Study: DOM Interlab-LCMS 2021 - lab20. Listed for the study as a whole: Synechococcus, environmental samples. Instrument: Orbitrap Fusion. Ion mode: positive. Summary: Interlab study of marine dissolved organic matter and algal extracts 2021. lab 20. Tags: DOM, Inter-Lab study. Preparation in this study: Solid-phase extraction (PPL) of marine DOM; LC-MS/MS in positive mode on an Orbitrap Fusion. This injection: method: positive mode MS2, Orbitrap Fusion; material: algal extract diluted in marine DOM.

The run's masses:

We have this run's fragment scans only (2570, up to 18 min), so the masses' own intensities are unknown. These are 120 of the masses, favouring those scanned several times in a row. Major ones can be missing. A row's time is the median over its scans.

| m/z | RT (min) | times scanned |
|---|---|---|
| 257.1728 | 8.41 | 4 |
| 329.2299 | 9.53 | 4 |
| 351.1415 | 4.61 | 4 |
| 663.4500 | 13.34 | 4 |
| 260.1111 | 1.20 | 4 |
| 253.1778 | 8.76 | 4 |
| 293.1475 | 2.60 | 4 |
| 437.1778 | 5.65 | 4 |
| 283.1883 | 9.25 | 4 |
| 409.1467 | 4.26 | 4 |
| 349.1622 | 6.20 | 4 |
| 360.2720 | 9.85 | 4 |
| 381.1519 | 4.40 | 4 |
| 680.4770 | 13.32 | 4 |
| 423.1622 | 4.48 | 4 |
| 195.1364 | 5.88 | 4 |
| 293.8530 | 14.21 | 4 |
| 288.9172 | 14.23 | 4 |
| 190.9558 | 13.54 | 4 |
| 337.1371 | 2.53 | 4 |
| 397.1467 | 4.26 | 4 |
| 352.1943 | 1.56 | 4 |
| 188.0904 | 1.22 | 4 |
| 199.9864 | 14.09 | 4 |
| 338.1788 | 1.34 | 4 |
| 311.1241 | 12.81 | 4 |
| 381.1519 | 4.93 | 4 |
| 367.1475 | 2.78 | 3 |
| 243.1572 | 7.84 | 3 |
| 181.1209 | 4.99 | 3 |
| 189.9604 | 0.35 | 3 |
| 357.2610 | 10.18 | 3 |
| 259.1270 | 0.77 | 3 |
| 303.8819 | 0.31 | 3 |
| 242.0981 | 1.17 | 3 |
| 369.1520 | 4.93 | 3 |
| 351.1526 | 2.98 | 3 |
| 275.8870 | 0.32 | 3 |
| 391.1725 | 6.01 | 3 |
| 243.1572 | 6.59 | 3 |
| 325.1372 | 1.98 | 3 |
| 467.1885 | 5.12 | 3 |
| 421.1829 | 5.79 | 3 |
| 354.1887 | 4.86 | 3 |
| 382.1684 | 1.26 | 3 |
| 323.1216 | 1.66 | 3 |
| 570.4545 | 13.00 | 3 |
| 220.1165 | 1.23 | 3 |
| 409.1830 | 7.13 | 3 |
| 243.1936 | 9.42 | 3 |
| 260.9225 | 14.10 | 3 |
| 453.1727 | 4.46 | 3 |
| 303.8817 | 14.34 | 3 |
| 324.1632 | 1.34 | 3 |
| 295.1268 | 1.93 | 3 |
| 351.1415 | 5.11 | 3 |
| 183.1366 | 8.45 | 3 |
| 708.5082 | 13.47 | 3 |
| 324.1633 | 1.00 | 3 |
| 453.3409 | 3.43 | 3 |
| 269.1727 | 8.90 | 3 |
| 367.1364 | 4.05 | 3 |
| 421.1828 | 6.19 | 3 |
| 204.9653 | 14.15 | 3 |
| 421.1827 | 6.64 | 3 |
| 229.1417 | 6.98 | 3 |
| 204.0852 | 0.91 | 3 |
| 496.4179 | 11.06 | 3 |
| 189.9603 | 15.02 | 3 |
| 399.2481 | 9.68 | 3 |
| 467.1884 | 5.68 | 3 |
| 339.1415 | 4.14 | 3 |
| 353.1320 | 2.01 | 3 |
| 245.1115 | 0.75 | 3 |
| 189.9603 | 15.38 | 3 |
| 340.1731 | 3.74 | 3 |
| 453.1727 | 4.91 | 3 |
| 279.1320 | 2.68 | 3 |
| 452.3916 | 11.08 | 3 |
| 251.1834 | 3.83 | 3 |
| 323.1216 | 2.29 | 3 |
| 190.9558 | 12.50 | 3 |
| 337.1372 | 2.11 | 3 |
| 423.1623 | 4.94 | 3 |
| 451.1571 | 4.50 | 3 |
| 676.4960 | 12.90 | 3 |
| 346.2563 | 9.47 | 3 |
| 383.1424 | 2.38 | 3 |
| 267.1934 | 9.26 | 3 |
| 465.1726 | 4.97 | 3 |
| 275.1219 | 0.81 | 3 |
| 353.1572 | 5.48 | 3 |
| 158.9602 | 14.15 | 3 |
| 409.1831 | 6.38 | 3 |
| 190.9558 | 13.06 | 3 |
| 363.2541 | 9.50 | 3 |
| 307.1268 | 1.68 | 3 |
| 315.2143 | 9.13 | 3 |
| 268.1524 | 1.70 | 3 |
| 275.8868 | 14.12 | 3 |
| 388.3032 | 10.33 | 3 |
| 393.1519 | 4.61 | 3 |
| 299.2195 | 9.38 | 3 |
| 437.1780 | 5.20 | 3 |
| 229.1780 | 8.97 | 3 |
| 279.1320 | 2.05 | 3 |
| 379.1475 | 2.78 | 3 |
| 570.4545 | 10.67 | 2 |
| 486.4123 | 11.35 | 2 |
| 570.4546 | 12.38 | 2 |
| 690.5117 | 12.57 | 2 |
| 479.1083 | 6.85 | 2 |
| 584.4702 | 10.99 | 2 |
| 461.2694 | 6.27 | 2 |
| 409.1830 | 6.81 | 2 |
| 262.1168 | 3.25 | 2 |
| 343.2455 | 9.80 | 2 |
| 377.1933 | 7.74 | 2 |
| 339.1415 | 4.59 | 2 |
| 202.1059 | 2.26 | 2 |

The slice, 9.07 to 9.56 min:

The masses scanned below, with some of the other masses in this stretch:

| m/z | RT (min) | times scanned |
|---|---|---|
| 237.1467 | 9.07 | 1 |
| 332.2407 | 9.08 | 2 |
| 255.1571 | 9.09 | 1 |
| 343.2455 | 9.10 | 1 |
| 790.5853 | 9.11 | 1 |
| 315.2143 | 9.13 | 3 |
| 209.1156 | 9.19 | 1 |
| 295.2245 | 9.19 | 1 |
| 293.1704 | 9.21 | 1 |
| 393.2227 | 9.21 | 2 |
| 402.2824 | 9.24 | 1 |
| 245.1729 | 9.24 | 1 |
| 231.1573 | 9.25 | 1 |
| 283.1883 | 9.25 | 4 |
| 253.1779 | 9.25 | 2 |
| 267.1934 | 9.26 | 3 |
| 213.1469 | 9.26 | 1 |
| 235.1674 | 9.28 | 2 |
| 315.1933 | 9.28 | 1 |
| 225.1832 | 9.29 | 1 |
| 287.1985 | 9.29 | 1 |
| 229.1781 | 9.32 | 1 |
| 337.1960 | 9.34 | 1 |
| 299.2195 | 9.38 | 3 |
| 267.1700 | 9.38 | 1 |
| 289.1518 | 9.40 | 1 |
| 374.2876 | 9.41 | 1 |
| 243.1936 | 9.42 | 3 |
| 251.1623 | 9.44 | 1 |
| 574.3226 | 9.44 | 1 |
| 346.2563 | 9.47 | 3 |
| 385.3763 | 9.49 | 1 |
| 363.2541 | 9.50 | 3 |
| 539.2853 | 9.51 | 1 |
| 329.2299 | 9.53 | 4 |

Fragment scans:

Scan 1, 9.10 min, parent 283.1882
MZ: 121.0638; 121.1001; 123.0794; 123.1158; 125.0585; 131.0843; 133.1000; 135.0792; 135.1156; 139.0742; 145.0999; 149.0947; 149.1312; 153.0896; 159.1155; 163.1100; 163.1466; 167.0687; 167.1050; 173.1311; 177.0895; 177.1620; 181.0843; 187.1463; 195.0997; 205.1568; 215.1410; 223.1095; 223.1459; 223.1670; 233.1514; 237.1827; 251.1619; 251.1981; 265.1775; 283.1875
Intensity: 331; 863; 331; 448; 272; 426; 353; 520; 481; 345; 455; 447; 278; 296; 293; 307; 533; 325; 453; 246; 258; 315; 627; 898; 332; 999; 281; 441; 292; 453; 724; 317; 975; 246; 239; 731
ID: Ion formula C16H27O4+; adduct and structure open.
Peaks:
  121.0638: C8H9O+
  121.1001: C9H13+
  123.0794: C8H11O+
  123.1158: C9H15+
  125.0585: C7H9O2+
  131.0843: C10H11+
  133.1000: C10H13+
  135.0792: C9H11O+
  135.1156: C10H15+
  139.0742: C8H11O2+
  145.0999: C11H13+
  149.0947: C10H13O+
  149.1312: C11H17+
  153.0896: C9H13O2+
  163.1100: C11H15O+
  163.1466: C12H19+
  167.0687: C9H11O3+
  167.1050: C10H15O2+
  173.1311: C13H17+
  177.1620: C13H21+
  181.0843: C10H13O3+
  187.1463: C14H19+
  195.0997: C11H15O3+ (C5H12O lost)
  205.1568: C14H21O+ (C2H6O3 lost)
  215.1410: C15H19O+
  223.1670: C14H23O2+ (C2H4O2 lost)
  233.1514: C15H21O2+
  237.1827: C15H25O2+ (CH2O2 lost)
  251.1619: C15H23O3+ (CH4O lost)
  265.1775: C16H25O3+ (H2O lost)
  283.1875: C16H27O4+ precursor

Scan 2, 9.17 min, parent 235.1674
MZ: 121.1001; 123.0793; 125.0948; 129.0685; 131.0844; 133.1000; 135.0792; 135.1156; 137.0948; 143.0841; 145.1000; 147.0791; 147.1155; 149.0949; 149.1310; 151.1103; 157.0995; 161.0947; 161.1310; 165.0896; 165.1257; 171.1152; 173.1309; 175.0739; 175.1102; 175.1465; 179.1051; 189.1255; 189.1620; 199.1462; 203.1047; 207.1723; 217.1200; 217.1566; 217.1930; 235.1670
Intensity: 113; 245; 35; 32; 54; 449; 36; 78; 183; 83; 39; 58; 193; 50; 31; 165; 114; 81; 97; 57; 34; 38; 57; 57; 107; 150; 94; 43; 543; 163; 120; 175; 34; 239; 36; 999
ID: Ion formula C15H23O2+; adduct and structure open.
Peaks:
  121.1001: C9H13+
  123.0793: C8H11O+
  125.0948: C8H13O+
  129.0685: C10H9+
  131.0844: C10H11+
  133.1000: C10H13+
  135.0792: C9H11O+
  135.1156: C10H15+
  137.0948: C9H13O+ (C6H10O lost)
  145.1000: C11H13+ (C4H10O2 lost)
  147.0791: C10H11O+ (C5H12O lost)
  147.1155: C11H15+ (C4H8O2 lost)
  149.0949: C10H13O+ (C5H10O lost)
  149.1310: C11H17+ (C4H6O2 lost)
  151.1103: C10H15O+ (C5H8O lost)
  157.0995: C12H13+
  161.0947: C11H13O+ (C4H10O lost)
  161.1310: C12H17+ (C3H6O2 lost)
  165.0896: C10H13O2+ (C5H10 lost)
  165.1257: C11H17O+ (C4H6O lost)
  171.1152: C13H15+
  173.1309: C13H17+ (C2H6O2 lost)
  175.1102: C12H15O+ (C3H8O lost)
  175.1465: C13H19+ (C2H4O2 lost)
  179.1051: C11H15O2+ (C4H8 lost)
  189.1255: C13H17O+ (C2H6O lost)
  189.1620: C14H21+ (CH2O2 lost)
  199.1462: C15H19+ (2 H2O lost)
  207.1723: C14H23O+ (CO lost)
  217.1566: C15H21O+ (H2O lost)
  235.1670: C15H23O2+ precursor

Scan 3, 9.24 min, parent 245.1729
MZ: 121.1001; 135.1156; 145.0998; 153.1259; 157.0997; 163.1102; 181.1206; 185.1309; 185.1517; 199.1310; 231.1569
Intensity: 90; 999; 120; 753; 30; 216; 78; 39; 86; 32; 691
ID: C13H25O4+; most likely C13H24O4 as [M+H]+. No structure assigned. Likely class: Fatty Acyls.
Peaks:
  121.1001: C9H13+
  135.1156: C10H15+
  145.0998: C11H13+
  153.1259: C10H17O+ (C3H8O3 lost)
  163.1102: C11H15O+
  181.1206: C11H17O2+
  185.1517: C11H21O2+ (C2H4O2 lost)
  231.1569: C12H23O4+ (CH2 lost)
Possible structures for C13H24O4 [M+H]+ (probability):
  Dimethyl undecanedioate, COC(=O)CCCCCCCCCC(=O)OC (0.14)
  12-methoxy-12-oxododecanoic acid, COC(=O)CCCCCCCCCCC(=O)O (0.04)
  not listed (0.82)

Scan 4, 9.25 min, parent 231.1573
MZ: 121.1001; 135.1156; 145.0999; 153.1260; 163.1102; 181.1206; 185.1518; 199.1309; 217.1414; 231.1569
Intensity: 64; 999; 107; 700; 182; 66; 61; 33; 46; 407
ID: Ion formula C12H23O4+; adduct and structure open.
Peaks:
  121.1001: C9H13+
  135.1156: C10H15+
  145.0999: C11H13+
  153.1260: C10H17O+ (C2H6O3 lost)
  163.1102: C11H15O+
  181.1206: C11H17O2+
  185.1518: C11H21O2+ (CH2O2 lost)
  217.1414: C11H21O4+ (CH2 lost)
  231.1569: C12H23O4+ precursor

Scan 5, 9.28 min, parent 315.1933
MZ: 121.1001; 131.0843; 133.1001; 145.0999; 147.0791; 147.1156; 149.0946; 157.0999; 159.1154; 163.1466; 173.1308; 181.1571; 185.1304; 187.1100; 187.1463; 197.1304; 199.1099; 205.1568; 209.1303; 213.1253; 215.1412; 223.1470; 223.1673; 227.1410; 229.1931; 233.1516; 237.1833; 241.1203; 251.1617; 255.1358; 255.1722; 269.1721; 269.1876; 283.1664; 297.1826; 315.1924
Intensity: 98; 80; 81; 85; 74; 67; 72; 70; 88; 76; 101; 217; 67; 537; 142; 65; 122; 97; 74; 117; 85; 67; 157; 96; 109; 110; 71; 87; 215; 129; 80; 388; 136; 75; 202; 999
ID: Ion formula C20H27O3+; adduct and structure open.
Peaks:
  121.1001: C9H13+
  131.0843: C10H11+
  133.1001: C10H13+
  145.0999: C11H13+
  147.0791: C10H11O+
  147.1156: C11H15+
  149.0946: C10H13O+
  157.0999: C12H13+
  159.1154: C12H15+
  163.1466: C12H19+
  173.1308: C13H17+
  181.1571: C12H21O+
  185.1304: C14H17+
  187.1100: C13H15O+
  187.1463: C14H19+
  197.1304: C15H17+
  199.1099: C14H15O+
  205.1568: C14H21O+
  209.1303: C16H17+
  213.1253: C15H17O+
  215.1412: C15H19O+
  223.1470: C17H19+ (C3H8O3 lost)
  223.1673: C14H23O2+ (C6H4O lost)
  227.1410: C16H19O+ (C4H8O2 lost)
  229.1931: C17H25+ (C3H2O3 lost)
  233.1516: C15H21O2+ (C5H6O lost)
  241.1203: C16H17O2+ (C4H10O lost)
  251.1617: C15H23O3+ (C5H4 lost)
  255.1358: C17H19O2+ (C3H8O lost)
  255.1722: C18H23O+ (C2H4O2 lost)
  269.1876: C19H25O+ (CH2O2 lost)
  283.1664: C19H23O2+ (CH4O lost)
  297.1826: C20H25O2+ (H2O lost)
  315.1924: C20H27O3+ precursor

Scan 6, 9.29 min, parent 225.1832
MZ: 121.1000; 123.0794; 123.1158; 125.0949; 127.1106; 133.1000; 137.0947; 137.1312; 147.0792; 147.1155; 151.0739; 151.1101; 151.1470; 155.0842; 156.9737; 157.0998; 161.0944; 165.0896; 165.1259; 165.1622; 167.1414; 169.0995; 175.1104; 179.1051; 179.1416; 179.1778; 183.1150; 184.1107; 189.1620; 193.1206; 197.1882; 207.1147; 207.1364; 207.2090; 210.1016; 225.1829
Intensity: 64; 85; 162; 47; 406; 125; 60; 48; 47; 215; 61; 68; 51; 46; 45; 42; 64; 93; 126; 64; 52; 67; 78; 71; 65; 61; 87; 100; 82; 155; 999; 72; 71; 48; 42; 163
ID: Ion formula C14H25O2+; adduct and structure open.
Peaks:
  121.1000: C9H13+
  123.0794: C8H11O+
  123.1158: C9H15+
  125.0949: C8H13O+
  127.1106: C8H15O+ (C6H10O lost)
  137.0947: C9H13O+ (C5H12O lost)
  137.1312: C10H17+ (C4H8O2 lost)
  147.1155: C11H15+
  151.1101: C10H15O+ (C4H10O lost)
  151.1470: C11H19+ (C3H6O2 lost)
  165.1259: C11H17O+ (C3H8O lost)
  165.1622: C12H21+ (C2H4O2 lost)
  167.1414: C11H19O+ (C3H6O lost)
  179.1416: C12H19O+ (C2H6O lost)
  179.1778: C13H23+ (CH2O2 lost)
  189.1620: C14H21+ (2 H2O lost)
  197.1882: C13H25O+ (CO lost)
  225.1829: C14H25O2+ precursor

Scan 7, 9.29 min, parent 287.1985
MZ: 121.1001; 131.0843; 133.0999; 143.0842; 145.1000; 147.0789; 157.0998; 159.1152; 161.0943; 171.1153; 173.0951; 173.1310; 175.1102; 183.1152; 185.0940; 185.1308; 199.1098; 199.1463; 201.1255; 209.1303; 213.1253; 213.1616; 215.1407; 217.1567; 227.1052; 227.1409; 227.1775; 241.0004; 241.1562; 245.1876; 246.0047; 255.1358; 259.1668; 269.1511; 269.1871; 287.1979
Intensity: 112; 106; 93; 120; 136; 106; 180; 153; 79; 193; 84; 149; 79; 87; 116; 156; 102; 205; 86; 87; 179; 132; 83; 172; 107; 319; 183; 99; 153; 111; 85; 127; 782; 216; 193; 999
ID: Ion formula C19H27O2+; adduct and structure open.
Peaks:
  121.1001: C9H13+
  131.0843: C10H11+
  133.0999: C10H13+
  143.0842: C11H11+
  145.1000: C11H13+
  147.0789: C10H11O+
  157.0998: C12H13+
  159.1152: C12H15+
  161.0943: C11H13O+
  171.1153: C13H15+
  173.0951: C12H13O+
  173.1310: C13H17+
  175.1102: C12H15O+
  183.1152: C14H15+
  185.0940: C13H13O+
  185.1308: C14H17+
  199.1098: C14H15O+ (C5H12O lost)
  199.1463: C15H19+ (C4H8O2 lost)
  201.1255: C14H17O+ (C5H10O lost)
  209.1303: C16H17+
  213.1253: C15H17O+ (C4H10O lost)
  213.1616: C16H21+ (C3H6O2 lost)
  215.1407: C15H19O+ (C4H8O lost)
  217.1567: C15H21O+ (C4H6O lost)
  227.1409: C16H19O+ (C3H8O lost)
  227.1775: C17H23+ (C2H4O2 lost)
  241.1562: C17H21O+ (C2H6O lost)
  245.1876: C17H25O+ (C2H2O lost)
  259.1668: C17H23O2+ (C2H4 lost)
  269.1871: C19H25O+ (H2O lost)
  287.1979: C19H27O2+ precursor

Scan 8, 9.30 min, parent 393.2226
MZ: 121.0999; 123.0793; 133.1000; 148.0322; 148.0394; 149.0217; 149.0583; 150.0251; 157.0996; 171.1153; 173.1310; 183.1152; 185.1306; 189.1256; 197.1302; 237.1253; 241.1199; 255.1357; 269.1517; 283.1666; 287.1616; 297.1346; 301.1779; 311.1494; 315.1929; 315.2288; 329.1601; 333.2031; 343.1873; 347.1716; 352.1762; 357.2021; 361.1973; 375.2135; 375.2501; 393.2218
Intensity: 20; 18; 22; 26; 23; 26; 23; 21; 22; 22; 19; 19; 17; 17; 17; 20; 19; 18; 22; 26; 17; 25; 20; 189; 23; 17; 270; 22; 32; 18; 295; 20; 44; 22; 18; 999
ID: Small ions: 173.1310 C13H17+, 171.1153 C13H15+, 157.0996 C12H13+, 133.1000 C10H13+, 123.0793 C8H11O+, 121.0999 C9H13+.

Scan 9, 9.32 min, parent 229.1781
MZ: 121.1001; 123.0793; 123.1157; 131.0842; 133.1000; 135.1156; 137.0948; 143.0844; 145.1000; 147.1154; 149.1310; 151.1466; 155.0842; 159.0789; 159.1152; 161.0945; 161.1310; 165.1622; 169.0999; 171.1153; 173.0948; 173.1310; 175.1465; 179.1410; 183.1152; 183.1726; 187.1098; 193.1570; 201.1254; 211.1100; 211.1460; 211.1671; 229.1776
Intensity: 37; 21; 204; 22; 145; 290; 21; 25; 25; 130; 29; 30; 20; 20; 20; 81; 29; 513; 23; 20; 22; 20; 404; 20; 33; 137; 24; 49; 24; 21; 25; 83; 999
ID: Ion formula C13H25O3+; adduct and structure open.
Peaks:
  121.1001: C9H13+
  123.0793: C8H11O+
  123.1157: C9H15+
  131.0842: C10H11+
  133.1000: C10H13+
  135.1156: C10H15+
  145.1000: C11H13+
  147.1154: C11H15+
  149.1310: C11H17+
  151.1466: C11H19+ (C2H6O3 lost)
  161.1310: C12H17+
  165.1622: C12H21+ (CH2O2 + H2O lost)
  175.1465: C13H19+ (3 H2O lost)
  183.1726: C12H23O+ (CH2O2 lost)
  193.1570: C13H21O+ (2 H2O lost)
  211.1671: C13H23O2+ (H2O lost)
  229.1776: C13H25O3+ precursor

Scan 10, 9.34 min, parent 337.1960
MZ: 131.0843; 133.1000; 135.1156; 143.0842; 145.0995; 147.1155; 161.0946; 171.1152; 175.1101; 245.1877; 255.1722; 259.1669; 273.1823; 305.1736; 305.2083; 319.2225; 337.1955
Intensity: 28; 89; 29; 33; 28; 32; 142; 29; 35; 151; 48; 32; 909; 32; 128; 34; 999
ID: Ion formula probably C17H30NaO5+. Another ion of the same compound would help confirm this.

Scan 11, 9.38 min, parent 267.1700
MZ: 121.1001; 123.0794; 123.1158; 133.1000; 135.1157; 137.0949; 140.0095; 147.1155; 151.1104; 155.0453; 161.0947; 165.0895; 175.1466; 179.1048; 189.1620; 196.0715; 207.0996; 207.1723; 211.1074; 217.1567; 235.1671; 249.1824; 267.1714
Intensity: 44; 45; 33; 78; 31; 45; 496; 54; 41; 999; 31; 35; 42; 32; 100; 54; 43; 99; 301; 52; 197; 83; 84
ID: Ion formula probably C12H28O4P+. The call may need more than this one scan.
Peaks:
  121.1001: C9H13+
  123.0794: C8H11O+
  133.1000: C10H13+
  137.0949: C9H13O+
  147.1155: C11H15+
  151.1104: C10H15O+
  155.0453: C4H12O4P+
  211.1074: C8H20O4P+ (C4H8 lost)
  267.1714: C12H28O4P+ precursor
Possible structures for C12H27O4P [M+H]+ (probability):
  Tributyl phosphate, CCCCOP(=O)(OCCCC)OCCCC (0.33)
  Triisobutyl phosphate, CC(C)COP(=O)(OCC(C)C)OCC(C)C (0.03)
  not listed (0.64)

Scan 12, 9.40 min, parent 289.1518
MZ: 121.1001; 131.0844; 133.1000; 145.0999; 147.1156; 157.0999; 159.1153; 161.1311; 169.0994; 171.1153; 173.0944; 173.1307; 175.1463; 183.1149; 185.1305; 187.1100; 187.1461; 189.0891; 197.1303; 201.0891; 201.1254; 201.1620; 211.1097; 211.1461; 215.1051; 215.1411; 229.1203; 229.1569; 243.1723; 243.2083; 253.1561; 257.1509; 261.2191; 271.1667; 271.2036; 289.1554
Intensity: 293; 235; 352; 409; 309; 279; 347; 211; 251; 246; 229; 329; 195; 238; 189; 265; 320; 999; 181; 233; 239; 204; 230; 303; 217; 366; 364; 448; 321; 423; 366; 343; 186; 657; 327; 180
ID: Small ions: 173.1307 C13H17+, 171.1153 C13H15+, 169.0994 C13H13+, 161.1311 C12H17+, 159.1153 C12H15+, 157.0999 C12H13+, 147.1156 C11H15+, 145.0999 C11H13+, 133.1000 C10H13+, 131.0844 C10H11+, 121.1001 C9H13+.

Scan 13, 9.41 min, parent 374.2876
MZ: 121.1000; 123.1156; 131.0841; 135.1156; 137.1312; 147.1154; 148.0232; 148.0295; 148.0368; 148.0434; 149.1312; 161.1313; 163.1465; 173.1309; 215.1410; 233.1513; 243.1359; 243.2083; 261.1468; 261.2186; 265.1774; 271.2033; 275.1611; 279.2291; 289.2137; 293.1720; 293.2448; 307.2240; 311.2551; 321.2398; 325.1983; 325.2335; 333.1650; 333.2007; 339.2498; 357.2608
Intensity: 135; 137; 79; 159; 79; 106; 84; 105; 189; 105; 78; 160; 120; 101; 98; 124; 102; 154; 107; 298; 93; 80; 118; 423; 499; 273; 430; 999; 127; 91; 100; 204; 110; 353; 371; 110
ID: C20H40NO5+; most likely C20H36O5 as [M+NH4]+. No structure assigned.
Peaks:
  121.1000: C9H13+
  123.1156: C9H15+
  131.0841: C10H11+
  135.1156: C10H15+
  137.1312: C10H17+
  147.1154: C11H15+
  149.1312: C11H17+
  161.1313: C12H17+
  163.1465: C12H19+
  173.1309: C13H17+
  243.2083: C18H27+
  261.2186: C18H29O+
  271.2033: C19H27O+
  279.2291: C18H31O2+
  289.2137: C19H29O2+
  293.2448: C19H33O2+
  307.2240: C19H31O3+
  311.2551: C19H35O3+ (CH5NO2 lost)
  321.2398: C20H33O3+ (2 H2O + NH3 lost)
  325.2335: C19H33O4+
  339.2498: C20H35O4+ (H2O + NH3 lost)
  357.2608: C20H37O5+ (NH3 lost)

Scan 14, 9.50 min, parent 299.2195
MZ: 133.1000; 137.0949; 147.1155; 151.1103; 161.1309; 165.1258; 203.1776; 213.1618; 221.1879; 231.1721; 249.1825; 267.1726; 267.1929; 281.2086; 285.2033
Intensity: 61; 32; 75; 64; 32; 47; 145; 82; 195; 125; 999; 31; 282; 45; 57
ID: A weak lead: FA 16:2;O2 methyl ester, C17H30O4, [M+H]+.
Peaks:
  133.1000: C10H13+
  147.1155: C11H15+
  151.1103: C10H15O+
  165.1258: C11H17O+
  203.1776: C15H23+
  213.1618: C16H21+
  221.1879: C15H25O+ (C2H6O3 lost)
  231.1721: C16H23O+
  249.1825: C16H25O2+
  267.1929: C16H27O3+ (CH4O lost)
  281.2086: C17H29O3+ (H2O lost)
  285.2033: C16H29O4+ (CH2 lost)

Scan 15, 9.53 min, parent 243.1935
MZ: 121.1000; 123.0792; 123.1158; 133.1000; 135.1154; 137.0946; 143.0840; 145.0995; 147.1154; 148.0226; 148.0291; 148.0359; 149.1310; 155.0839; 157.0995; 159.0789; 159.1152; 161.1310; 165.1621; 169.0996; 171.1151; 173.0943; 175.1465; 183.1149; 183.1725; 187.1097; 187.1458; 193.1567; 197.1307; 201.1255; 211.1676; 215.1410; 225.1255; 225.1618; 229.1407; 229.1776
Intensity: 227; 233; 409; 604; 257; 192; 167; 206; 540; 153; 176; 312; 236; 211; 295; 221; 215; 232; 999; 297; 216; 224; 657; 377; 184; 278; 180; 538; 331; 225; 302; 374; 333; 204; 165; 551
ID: C14H27O3+; most likely C14H26O3 as [M+H]+. No structure assigned.
Peaks:
  121.1000: C9H13+
  123.0792: C8H11O+
  123.1158: C9H15+
  133.1000: C10H13+
  145.0995: C11H13+
  147.1154: C11H15+
  149.1310: C11H17+
  159.1152: C12H15+
  161.1310: C12H17+
  165.1621: C12H21+ (C2H6O3 lost)
  175.1465: C13H19+
  183.1725: C12H23O+ (C2H4O2 lost)
  193.1567: C13H21O+
  211.1676: C13H23O2+ (CH4O lost)
  229.1776: C13H25O3+ (CH2 lost)

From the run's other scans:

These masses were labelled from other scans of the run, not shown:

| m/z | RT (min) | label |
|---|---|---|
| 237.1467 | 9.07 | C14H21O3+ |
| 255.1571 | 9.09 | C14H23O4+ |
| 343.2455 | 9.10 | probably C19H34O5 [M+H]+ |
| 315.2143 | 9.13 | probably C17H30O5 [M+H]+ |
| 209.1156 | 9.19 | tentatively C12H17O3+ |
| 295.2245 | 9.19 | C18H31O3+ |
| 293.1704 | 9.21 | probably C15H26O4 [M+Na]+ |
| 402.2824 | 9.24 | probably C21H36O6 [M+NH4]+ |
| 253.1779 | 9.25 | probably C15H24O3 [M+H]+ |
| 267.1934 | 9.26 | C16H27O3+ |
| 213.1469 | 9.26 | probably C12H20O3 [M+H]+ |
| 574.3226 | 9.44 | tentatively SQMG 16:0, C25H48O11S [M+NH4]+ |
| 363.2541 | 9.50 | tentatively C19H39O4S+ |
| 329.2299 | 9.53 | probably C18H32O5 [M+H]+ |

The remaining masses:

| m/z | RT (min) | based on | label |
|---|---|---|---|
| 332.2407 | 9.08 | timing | probably [M+NH4]+ of the molecule that gives 315.2143 (C17H30O5) |
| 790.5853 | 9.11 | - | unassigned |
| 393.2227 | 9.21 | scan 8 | unassigned |
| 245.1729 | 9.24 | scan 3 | probably C13H24O4 [M+H]+ |
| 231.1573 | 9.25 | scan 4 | C12H23O4+ |
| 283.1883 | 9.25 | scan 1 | C16H27O4+ |
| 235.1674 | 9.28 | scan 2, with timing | probably [M+H-H2O]+ of the molecule that gives 253.1779 (C15H24O3) |
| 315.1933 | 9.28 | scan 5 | C20H27O3+ |
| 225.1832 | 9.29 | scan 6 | C14H25O2+ |
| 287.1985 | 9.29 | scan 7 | C19H27O2+ |
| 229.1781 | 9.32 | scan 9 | C13H25O3+ |
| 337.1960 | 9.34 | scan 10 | tentatively C17H30NaO5+ |
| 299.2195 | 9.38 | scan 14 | tentatively FA 16:2;O2 methyl ester, C17H30O4 [M+H]+ |
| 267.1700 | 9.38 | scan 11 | tentatively C12H28O4P+ |
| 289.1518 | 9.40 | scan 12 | unassigned |
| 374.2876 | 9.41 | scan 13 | probably C20H36O5 [M+NH4]+ |
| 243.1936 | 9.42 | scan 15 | probably C14H26O3 [M+H]+ |
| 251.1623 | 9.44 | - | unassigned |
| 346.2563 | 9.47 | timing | probably [M+NH4]+ of the molecule that gives 329.2299 (C18H32O5) |
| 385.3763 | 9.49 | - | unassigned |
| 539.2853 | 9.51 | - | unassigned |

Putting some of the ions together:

- At 9.13 min, 2 masses probably come from one molecule, C17H30O5: 315.2143 [M+H]+ and 332.2407 [M+NH4]+.
- At 9.25 min, 2 masses probably come from one molecule, C15H24O3: 253.1779 [M+H]+ and 235.1674 [M+H-H2O]+.
- At 9.53 min, 2 masses probably come from one molecule, C18H32O5: 329.2299 [M+H]+ and 346.2563 [M+NH4]+.